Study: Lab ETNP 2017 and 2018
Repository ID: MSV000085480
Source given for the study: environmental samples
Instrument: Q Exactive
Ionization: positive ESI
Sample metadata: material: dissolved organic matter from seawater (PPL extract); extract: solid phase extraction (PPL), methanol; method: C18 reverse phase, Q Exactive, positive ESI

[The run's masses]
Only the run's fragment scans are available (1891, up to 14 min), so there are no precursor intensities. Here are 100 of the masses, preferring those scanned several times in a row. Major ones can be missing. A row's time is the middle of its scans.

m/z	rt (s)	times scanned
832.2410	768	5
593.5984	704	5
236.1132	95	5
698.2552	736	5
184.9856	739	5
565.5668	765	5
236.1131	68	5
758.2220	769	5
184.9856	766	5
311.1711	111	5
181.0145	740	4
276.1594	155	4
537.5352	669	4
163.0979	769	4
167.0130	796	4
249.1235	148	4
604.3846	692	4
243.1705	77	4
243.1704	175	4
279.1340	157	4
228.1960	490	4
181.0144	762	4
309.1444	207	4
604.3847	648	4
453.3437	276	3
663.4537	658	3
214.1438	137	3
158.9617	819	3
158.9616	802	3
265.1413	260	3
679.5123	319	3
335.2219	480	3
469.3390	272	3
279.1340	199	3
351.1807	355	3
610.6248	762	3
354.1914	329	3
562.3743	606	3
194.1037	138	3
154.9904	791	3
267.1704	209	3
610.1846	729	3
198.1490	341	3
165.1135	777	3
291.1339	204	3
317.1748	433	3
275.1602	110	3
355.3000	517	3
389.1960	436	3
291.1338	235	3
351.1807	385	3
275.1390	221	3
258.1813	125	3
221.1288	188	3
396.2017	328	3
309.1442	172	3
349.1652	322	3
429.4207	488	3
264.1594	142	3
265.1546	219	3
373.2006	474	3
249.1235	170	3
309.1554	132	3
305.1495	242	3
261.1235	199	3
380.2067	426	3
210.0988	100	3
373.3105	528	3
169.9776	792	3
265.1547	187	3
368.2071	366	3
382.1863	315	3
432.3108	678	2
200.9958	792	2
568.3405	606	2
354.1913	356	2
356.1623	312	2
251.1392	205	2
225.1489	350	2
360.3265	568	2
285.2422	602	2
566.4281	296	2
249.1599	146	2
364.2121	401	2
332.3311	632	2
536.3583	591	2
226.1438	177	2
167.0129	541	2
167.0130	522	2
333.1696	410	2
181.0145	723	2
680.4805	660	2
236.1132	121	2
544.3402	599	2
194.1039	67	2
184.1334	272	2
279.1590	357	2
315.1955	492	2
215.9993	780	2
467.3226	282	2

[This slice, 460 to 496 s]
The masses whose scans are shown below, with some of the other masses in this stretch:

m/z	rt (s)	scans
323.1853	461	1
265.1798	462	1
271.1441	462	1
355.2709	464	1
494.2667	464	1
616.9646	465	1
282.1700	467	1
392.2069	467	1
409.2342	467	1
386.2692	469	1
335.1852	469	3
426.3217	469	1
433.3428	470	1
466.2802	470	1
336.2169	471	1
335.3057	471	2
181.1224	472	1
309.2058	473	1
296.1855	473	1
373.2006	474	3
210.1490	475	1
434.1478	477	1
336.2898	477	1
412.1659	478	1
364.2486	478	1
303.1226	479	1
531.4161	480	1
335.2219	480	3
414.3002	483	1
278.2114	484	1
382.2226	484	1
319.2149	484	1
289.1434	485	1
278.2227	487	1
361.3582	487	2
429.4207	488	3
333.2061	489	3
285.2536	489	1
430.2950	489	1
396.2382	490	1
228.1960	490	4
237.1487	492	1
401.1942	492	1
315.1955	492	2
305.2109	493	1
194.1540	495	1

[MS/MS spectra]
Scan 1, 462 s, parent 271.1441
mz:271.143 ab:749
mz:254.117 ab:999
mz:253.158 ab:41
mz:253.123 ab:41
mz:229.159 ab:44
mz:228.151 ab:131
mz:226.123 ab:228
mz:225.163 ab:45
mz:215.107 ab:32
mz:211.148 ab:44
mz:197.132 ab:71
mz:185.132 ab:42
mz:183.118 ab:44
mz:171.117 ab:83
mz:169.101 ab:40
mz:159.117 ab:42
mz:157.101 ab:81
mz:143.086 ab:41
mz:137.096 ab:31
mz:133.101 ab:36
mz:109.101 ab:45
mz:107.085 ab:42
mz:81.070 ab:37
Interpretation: C16H19N2O2+; most likely C16H18N2O2 as [M+H]+. No structure assigned. (p = 0.94).
Peaks: 107.085 C8H11+ (C8H8N2O2 lost); 109.101 C8H13+ (C8H6N2O2 lost); 143.086 C11H11+ (C5H8N2O2 lost); 157.101 C12H13+ (C4H6N2O2 lost); 159.117 C12H15+ (C4H4N2O2 lost); 171.117 C13H15+ (C3H4N2O2 lost); 183.118 C14H15+ (C2H4N2O2 lost); 185.132 C14H17+ (C2H2N2O2 lost); 197.132 C15H17+ (CH2N2O2 lost); 226.123 C15H16NO+ (CH3NO lost); 254.117 C16H16NO2+ (NH3 lost); 271.143 precursor

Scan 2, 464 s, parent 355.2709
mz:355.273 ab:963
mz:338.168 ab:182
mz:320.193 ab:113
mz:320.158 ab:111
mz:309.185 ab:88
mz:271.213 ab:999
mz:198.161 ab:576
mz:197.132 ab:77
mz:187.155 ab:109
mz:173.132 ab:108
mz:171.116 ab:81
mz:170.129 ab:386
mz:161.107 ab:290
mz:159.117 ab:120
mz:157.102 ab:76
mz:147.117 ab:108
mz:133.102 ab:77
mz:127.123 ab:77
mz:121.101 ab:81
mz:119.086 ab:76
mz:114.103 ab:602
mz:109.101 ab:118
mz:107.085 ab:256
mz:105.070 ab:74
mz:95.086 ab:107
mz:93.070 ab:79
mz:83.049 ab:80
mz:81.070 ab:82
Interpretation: Fragments with one fitting formula: 173.132 C13H17+, 170.129 C8H16N3O+, 161.107 C10H13N2+, 159.117 C12H15+, 147.117 C11H15+, 127.123 C7H15N2+, 119.086 C9H11+, 114.103 C5H12N3+, 109.101 C8H13+, 107.085 C8H11+, 105.070 C8H9+, 95.086 C7H11+, 93.070 C7H9+, 83.049 C5H7O+, 81.070 C6H9+. Ranked ion formulas (unconfirmed): C18H35N4O3+, score 0.24.

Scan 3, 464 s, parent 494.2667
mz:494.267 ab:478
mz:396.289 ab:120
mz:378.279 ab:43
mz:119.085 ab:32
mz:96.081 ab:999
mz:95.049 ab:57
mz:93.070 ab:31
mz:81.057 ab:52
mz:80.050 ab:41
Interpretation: Formula C26H40NO6P ([M+H]+), rings plus double bonds: 8. No structure assigned.
Peaks: 80.050 C5H6N+; 95.049 C6H7O+; 96.081 C6H10N+; 396.289 C26H38NO2+ (H3PO4 lost); 494.267 precursor

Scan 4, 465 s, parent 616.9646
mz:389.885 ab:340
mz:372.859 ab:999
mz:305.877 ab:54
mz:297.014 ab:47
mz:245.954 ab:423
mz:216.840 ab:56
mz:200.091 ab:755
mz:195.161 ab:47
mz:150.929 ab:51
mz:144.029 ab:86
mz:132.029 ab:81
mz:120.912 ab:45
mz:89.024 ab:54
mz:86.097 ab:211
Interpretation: Fragments with one fitting formula: 144.029 C5H6NO4+, 89.024 C3H5O3+, 86.097 C5H12N+. Often a marker: 86.097 (leucine or isoleucine immonium); isomers are possible.

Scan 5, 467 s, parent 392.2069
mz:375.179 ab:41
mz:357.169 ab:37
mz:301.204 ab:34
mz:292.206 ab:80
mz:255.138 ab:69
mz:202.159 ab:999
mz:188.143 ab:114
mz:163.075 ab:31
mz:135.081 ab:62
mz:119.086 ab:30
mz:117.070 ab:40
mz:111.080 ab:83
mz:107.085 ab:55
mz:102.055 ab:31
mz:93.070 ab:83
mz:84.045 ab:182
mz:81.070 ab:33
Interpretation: Tentative composition C21H30NO6+. (p = 0.85).
Peaks: 93.070 C7H9+; 107.085 C8H11+; 111.080 C7H11O+; 135.081 C9H11O+; 188.143 C13H18N+; 202.159 C14H20N+ (C7H10O6 lost); 255.138 C17H19O2+ (C4H11NO4 lost); 375.179 C21H27O6+ (NH3 lost)

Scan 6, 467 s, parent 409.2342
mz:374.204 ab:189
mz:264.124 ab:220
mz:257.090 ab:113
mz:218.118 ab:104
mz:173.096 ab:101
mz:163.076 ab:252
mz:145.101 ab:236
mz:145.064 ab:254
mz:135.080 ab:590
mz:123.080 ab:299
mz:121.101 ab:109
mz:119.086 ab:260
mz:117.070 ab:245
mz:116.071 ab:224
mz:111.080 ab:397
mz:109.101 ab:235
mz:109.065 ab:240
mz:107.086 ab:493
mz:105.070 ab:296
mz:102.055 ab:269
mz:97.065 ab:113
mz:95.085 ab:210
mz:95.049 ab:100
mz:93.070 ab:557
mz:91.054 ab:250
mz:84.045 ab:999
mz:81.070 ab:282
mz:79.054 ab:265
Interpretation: Tentative composition C21H33N2O6+. This ion alone may not settle the call. (p = 0.81).
Peaks: 79.054 C6H7+; 81.070 C6H9+; 84.045 C4H6NO+; 91.054 C7H7+; 93.070 C7H9+; 95.049 C6H7O+; 95.085 C7H11+; 97.065 C6H9O+; 102.055 C4H8NO2+; 105.070 C8H9+; 107.086 C8H11+; 109.065 C7H9O+; 109.101 C8H13+; 111.080 C7H11O+; 116.071 C5H10NO2+; 117.070 C9H9+; 119.086 C9H11+; 123.080 C8H11O+; 135.080 C9H11O+; 145.064 C10H9O+; 145.101 C11H13+; 163.076 C10H11O2+; 173.096 C12H13O+; 218.118 C13H16NO2+ (C8H17NO4 lost); 257.090 C11H15NO6+•; 264.124 C14H18NO4+ (C7H15NO2 lost)

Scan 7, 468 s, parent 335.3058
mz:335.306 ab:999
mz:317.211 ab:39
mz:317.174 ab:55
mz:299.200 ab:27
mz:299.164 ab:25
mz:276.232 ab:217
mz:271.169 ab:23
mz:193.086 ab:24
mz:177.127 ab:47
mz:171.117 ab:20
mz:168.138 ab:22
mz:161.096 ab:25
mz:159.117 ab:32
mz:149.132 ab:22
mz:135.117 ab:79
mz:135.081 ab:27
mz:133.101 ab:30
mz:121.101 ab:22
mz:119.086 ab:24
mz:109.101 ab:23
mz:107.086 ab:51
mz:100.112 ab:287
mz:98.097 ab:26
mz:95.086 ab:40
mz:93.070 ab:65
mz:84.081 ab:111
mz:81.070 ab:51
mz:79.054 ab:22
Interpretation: Neutral losses: C3H9N to 276.232. Fragments with one fitting formula: 168.138 C10H18NO+, 149.132 C11H17+, 135.117 C10H15+, 135.081 C9H11O+, 119.086 C9H11+, 109.101 C8H13+, 107.086 C8H11+, 100.112 C6H14N+, 98.097 C6H12N+, 95.086 C7H11+, 93.070 C7H9+, 84.081 C5H10N+, 81.070 C6H9+, 79.054 C6H7+. Often a marker: 84.081 (lysine or pipecolate immonium); isomers are possible. Ranked ion formulas (unconfirmed): C21H39N2O+, score 0.50.

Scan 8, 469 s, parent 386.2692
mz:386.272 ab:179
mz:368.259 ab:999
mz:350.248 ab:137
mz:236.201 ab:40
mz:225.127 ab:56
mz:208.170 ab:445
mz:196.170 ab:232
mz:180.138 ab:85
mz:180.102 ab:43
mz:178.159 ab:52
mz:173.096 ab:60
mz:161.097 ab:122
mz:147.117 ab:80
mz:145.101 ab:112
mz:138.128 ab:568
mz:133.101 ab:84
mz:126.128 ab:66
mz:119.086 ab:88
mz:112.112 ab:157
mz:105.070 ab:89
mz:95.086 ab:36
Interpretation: Composition C24H36NO3+; not identified further. (p = 1.00).
Peaks: 105.070 C8H9+; 112.112 C7H14N+; 119.086 C9H11+; 126.128 C8H16N+; 138.128 C9H16N+; 145.101 C11H13+; 147.117 C11H15+; 161.097 C11H13O+; 173.096 C12H13O+; 178.159 C12H20N+; 180.102 C10H14NO2+; 180.138 C11H18NO+; 196.170 C12H22NO+ (C12H14O2 lost); 208.170 C13H22NO+ (C11H14O2 lost); 225.127 C16H17O+ (C8H19NO2 lost); 350.248 C24H32NO+ (2 H2O lost); 368.259 C24H34NO2+ (H2O lost); 386.272 precursor

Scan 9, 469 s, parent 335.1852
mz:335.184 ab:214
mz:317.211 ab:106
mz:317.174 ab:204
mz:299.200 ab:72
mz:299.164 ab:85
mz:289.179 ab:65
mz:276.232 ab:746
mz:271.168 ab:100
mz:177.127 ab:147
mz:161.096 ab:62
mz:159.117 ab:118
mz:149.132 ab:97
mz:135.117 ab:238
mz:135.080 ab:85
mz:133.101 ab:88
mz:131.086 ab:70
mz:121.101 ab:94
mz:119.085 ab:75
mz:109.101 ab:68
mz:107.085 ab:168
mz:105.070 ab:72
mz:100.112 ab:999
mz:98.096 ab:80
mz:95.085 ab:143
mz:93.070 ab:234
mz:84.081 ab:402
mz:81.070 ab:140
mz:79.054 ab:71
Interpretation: Neutral losses: H2O to 317.174, CH2O2 + H2O to 271.168. Fragments with one fitting formula: 159.117 C12H15+, 149.132 C11H17+, 135.117 C10H15+, 135.080 C9H11O+, 131.086 C10H11+, 119.085 C9H11+, 109.101 C8H13+, 107.085 C8H11+, 105.070 C8H9+, 100.112 C6H14N+, 98.096 C6H12N+, 95.085 C7H11+, 93.070 C7H9+, 84.081 C5H10N+, 81.070 C6H9+, 79.054 C6H7+. Often a marker: 84.081 (lysine or pipecolate immonium); isomers are possible.

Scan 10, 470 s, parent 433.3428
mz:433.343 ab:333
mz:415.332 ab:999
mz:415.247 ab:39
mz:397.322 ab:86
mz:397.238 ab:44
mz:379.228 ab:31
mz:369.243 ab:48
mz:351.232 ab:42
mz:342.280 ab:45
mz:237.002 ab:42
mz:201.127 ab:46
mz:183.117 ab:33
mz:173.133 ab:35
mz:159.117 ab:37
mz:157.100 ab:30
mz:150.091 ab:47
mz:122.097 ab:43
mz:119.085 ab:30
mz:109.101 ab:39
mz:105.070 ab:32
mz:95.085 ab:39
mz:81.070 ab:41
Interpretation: Composition C26H45N2O3+; not identified further. (p = 1.00).
Peaks: 81.070 C6H9+; 122.097 C8H12N+; 150.091 C9H12NO+; 201.127 C14H17O+; 342.280 C23H36NO+ (C3H9NO2 lost); 397.322 C26H41N2O+ (2 H2O lost); 415.332 C26H43N2O2+ (H2O lost); 433.343 precursor

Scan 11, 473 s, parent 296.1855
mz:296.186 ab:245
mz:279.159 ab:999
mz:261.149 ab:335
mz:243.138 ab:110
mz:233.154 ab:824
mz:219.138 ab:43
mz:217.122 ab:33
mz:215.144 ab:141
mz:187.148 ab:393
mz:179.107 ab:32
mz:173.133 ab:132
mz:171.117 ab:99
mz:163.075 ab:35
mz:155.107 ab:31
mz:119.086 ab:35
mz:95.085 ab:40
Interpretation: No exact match. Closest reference: Ambrosic acid, C=C(C(=O)O)C1CC2(C)C(=O)CCC23OC1CC3C ([M+NH4]+ 282.1700), shifted by +14.0157 (+CH2). That gives C16H22O4 ([M+NH4]+). Treat the relationship as a lead only.
Peaks: 95.085 C7H11+; 119.086 C9H11+ (C7H15NO4 lost); 163.075 C10H11O2+ (C6H15NO2 lost); 171.117 C13H15+; 173.133 C13H17+ (C3H9NO4 lost); 187.148 C14H19+ (C2H7NO4 lost); 215.144 C15H19O+; 219.138 C14H19O2+ (C2H7NO2 lost); 233.154 C15H21O2+ (CH5NO2 lost); 243.138 C16H19O2+ (2 H2O + NH3 lost); 261.149 C16H21O3+ (H2O + NH3 lost); 279.159 C16H23O4+ (NH3 lost); 296.186 precursor

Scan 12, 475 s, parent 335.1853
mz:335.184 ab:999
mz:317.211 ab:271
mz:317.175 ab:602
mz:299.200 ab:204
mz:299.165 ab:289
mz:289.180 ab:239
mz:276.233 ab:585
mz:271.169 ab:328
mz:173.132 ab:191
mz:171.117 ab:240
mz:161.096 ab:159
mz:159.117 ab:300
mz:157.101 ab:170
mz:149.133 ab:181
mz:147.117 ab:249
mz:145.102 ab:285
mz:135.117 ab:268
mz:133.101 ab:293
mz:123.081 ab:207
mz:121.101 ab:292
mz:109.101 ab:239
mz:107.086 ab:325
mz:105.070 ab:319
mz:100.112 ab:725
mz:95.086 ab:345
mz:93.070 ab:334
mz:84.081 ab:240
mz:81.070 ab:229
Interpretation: Neutral losses: H2O to 317.175, 2 H2O to 299.165, CH2O2 to 289.180, CH2O2 + H2O to 271.169. Fragments with one fitting formula: 173.132 C13H17+, 171.117 C13H15+, 159.117 C12H15+, 157.101 C12H13+, 147.117 C11H15+, 145.102 C11H13+, 135.117 C10H15+, 123.081 C8H11O+, 109.101 C8H13+, 107.086 C8H11+, 105.070 C8H9+, 100.112 C6H14N+, 95.086 C7H11+, 93.070 C7H9+, 84.081 C5H10N+, 81.070 C6H9+. Often a marker: 84.081 (lysine or pipecolate immonium); isomers are possible.

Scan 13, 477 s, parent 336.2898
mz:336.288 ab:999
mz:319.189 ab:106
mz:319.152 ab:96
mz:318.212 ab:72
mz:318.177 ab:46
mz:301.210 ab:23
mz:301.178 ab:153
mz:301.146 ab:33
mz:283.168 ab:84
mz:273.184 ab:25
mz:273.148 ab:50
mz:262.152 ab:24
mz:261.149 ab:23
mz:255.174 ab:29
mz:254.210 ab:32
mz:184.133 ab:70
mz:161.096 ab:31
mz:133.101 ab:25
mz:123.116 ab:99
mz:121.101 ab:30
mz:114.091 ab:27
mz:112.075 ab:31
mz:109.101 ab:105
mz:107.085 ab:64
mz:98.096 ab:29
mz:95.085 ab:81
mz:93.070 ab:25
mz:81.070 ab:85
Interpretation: Composition C21H38NO2+; not identified further.

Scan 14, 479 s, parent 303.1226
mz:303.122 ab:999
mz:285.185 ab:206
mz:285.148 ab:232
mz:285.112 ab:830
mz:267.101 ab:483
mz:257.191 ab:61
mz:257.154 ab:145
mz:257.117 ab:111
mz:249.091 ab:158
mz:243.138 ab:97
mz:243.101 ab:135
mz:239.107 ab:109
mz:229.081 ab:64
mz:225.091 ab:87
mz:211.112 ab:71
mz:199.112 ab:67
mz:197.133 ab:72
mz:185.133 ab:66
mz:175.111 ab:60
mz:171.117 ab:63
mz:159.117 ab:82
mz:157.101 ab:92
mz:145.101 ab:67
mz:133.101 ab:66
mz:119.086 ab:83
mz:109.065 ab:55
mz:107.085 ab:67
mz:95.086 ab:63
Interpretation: Composition C17H19O5+; not identified further. (p = 0.99).
Peaks: 95.086 C7H11+; 107.085 C8H11+ (C9H8O5 lost); 109.065 C7H9O+ (C10H10O4 lost); 119.086 C9H11+ (C8H8O5 lost); 145.101 C11H13+ (C6H6O5 lost); 157.101 C12H13+ (C5H6O5 lost); 159.117 C12H15+ (C5H4O5 lost); 171.117 C13H15+ (C4H4O5 lost); 175.111 C12H15O+ (C5H4O4 lost); 185.133 C14H17+ (C3H2O5 lost); 197.133 C15H17+ (C2H2O5 lost); 199.112 C14H15O+ (C3H4O4 lost); 211.112 C15H15O+ (C2H4O4 lost); 225.091 C15H13O2+ (C2H6O3 lost); 239.107 C16H15O2+ (CH2O2 + H2O lost); 243.101 C15H15O3+ (C2H4O2 lost); 249.091 C17H13O2+ (3 H2O lost); 257.117 C16H17O3+ (CH2O2 lost); 267.101 C17H15O3+ (2 H2O lost); 285.112 C17H17O4+ (H2O lost); 303.122 precursor

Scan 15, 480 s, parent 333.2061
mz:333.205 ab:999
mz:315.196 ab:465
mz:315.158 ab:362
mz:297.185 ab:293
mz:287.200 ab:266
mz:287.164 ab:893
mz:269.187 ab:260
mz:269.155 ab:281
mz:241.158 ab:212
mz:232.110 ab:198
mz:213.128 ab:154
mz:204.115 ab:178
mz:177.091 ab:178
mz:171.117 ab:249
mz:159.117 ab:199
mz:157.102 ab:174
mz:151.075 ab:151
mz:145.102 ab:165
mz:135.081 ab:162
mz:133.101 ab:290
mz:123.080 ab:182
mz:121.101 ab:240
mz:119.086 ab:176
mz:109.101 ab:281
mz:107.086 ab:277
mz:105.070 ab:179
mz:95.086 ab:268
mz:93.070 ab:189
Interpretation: C20H29O4+; most likely C20H28O4 as [M+H]+. No structure assigned. (p = 0.85).
Peaks: 93.070 C7H9+; 95.086 C7H11+; 105.070 C8H9+; 107.086 C8H11+; 109.101 C8H13+; 119.086 C9H11+; 123.080 C8H11O+; 135.081 C9H11O+ (C11H18O3 lost); 145.102 C11H13+ (C9H16O4 lost); 151.075 C9H11O2+ (C11H18O2 lost); 157.102 C12H13+ (C8H16O4 lost); 159.117 C12H15+ (C8H14O4 lost); 171.117 C13H15+ (C7H14O4 lost); 177.091 C11H13O2+ (C9H16O2 lost); 204.115 C13H16O2+•; 213.128 C15H17O+ (C5H12O3 lost); 232.110 C14H16O3+•; 241.158 C17H21O+ (C3H8O3 lost); 287.164 C18H23O3+ (C2H6O lost); 287.200 C19H27O2+ (CH2O2 lost); 297.185 C20H25O2+ (2 H2O lost); 315.196 C20H27O3+ (H2O lost); 333.205 precursor

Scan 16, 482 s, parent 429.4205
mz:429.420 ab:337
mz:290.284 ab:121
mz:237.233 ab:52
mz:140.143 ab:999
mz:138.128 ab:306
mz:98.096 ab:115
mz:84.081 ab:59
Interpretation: Composition C29H53N2+; not identified further. (p = 0.99).
Peaks: 84.081 C5H10N+; 98.096 C6H12N+; 138.128 C9H16N+; 140.143 C9H18N+; 237.233 C15H29N2+ (C14H24 lost); 290.284 C20H36N+ (C9H17N lost); 429.420 precursor

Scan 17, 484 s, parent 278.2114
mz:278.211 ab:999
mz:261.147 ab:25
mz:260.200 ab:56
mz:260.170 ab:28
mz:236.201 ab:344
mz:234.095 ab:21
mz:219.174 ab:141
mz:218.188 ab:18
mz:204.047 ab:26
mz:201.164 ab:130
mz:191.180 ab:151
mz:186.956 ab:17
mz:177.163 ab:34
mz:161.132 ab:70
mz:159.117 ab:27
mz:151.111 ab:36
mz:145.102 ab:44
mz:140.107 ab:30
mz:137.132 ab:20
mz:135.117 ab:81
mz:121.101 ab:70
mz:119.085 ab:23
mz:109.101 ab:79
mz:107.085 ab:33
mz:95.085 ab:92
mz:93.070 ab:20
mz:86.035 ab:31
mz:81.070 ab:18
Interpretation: C17H28NO2+; most likely C17H27NO2 as [M+H]+. No structure assigned. (p = 0.88).
Peaks: 81.070 C6H9+ (C11H19NO2 lost); 93.070 C7H9+ (C10H19NO2 lost); 95.085 C7H11+ (C10H17NO2 lost); 107.085 C8H11+ (C9H17NO2 lost); 109.101 C8H13+ (C9H15NO2 lost); 119.085 C9H11+ (C8H17NO2 lost); 135.117 C10H15+ (C7H13NO2 lost); 137.132 C10H17+ (C7H11NO2 lost); 140.107 C8H14NO+ (C9H14O lost); 145.102 C11H13+ (C6H15NO2 lost); 151.111 C10H15O+ (C7H13NO lost); 159.117 C12H15+ (C5H13NO2 lost); 161.132 C12H17+ (C5H11NO2 lost); 177.163 C13H21+ (C4H7NO2 lost); 191.180 C14H23+ (C3H5NO2 lost); 201.164 C15H21+ (C2H7NO2 lost); 219.174 C15H23O+ (C2H5NO lost); 236.201 C15H26NO+ (C2H2O lost); 260.200 C17H26NO+ (H2O lost); 278.211 precursor

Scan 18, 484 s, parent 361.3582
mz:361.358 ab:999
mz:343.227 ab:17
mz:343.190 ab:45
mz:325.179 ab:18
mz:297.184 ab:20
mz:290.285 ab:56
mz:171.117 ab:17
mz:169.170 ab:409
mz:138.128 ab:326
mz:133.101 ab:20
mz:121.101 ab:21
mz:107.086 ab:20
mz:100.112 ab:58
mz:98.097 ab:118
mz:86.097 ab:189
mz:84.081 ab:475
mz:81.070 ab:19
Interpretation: Ranked ion formulas (unconfirmed): C24H45N2+, score 0.51. Assuming C24H45N2+: assigned ions: 290.285 C20H36N+, 169.170 C10H21N2+, 138.128 C9H16N+, 107.086 C8H11+, 100.112 C6H14N+, 98.097 C6H12N+, 86.097 C5H12N+, 84.081 C5H10N+.

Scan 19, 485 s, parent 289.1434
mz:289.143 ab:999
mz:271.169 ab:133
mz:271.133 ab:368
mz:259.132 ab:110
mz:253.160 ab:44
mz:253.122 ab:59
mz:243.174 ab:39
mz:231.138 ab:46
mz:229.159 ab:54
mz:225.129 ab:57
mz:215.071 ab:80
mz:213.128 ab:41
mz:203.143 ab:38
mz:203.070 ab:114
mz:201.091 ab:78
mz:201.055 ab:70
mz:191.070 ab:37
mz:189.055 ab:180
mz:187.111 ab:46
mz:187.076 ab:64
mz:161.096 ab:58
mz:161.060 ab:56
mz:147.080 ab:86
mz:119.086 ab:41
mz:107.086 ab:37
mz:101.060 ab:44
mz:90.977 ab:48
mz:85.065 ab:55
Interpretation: Composition C17H21O4+; not identified further. (p = 0.99).
Peaks: 85.065 C5H9O+; 101.060 C5H9O2+ (C12H12O2 lost); 107.086 C8H11+ (C9H10O4 lost); 119.086 C9H11+ (C8H10O4 lost); 147.080 C10H11O+ (C7H10O3 lost); 161.060 C10H9O2+ (C7H12O2 lost); 161.096 C11H13O+ (C6H8O3 lost); 187.076 C12H11O2+ (C5H10O2 lost); 187.111 C13H15O+ (C4H6O3 lost); 189.055 C11H9O3+ (C6H12O lost); 191.070 C11H11O3+ (C6H10O lost); 201.055 C12H9O3+ (C5H12O lost); 201.091 C13H13O2+ (C4H8O2 lost); 203.070 C12H11O3+ (C5H10O lost); 203.143 C14H19O+ (C3H2O3 lost); 213.128 C15H17O+ (C2H4O3 lost); 215.071 C13H11O3+ (C4H10O lost); 231.138 C15H19O2+ (C2H2O2 lost); 253.122 C17H17O2+ (2 H2O lost); 259.132 C16H19O3+ (CH2O lost); 271.133 C17H19O3+ (H2O lost); 289.143 precursor

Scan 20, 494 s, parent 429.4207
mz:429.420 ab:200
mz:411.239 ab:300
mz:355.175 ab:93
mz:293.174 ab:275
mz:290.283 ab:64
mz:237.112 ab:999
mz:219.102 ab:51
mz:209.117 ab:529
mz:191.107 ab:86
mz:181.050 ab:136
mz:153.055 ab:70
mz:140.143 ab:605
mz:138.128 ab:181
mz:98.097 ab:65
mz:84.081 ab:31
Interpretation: Composition C29H53N2+; not identified further. A better scan would help confirm this. Some main peaks are unassigned, so the spectrum may be mixed.

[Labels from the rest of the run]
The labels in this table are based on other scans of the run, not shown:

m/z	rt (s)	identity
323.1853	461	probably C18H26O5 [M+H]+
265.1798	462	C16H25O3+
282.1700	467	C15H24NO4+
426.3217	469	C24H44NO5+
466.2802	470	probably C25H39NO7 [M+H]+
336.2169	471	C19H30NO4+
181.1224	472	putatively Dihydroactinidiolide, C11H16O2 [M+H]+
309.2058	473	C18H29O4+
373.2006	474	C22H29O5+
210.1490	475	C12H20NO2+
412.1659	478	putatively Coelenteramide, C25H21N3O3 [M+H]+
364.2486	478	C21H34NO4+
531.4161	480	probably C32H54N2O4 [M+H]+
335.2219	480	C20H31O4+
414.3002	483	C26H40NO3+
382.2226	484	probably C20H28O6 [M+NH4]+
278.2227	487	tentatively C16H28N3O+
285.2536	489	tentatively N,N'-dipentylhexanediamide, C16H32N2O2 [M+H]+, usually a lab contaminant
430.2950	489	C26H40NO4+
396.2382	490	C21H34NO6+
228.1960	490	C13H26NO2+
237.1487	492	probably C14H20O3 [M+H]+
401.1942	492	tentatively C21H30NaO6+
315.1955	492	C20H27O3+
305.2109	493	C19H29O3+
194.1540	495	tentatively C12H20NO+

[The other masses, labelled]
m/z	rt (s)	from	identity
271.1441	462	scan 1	probably C16H18N2O2 [M+H]+
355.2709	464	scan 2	unlabelled
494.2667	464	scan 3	probably C26H40NO6P [M+H]+
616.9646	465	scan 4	unlabelled
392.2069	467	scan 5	tentatively C21H30NO6+
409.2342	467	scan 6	tentatively C21H33N2O6+
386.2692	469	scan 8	C24H36NO3+
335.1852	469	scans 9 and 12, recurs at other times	unlabelled (perhaps background, or a peak's tail)
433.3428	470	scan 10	C26H45N2O3+
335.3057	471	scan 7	unlabelled
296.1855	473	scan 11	probably C16H22O4 [M+NH4]+
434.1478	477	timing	probably [M+Na]+ of the molecule that gives 412.1659 (putatively Coelenteramide)
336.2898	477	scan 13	probably C21H38NO2+
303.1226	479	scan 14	C17H19O5+
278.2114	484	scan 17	probably C17H27NO2 [M+H]+
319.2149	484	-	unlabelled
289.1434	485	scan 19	C17H21O4+
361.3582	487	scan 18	unlabelled
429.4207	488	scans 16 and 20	C29H53N2+
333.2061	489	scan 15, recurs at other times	probably C20H28O4 [M+H]+ (perhaps background, or a peak's tail)

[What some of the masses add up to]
- At 478 s, 2 masses probably come from one molecule, putatively Coelenteramide (C25H21N3O3): 412.1659 [M+H]+ and 434.1478 [M+Na]+.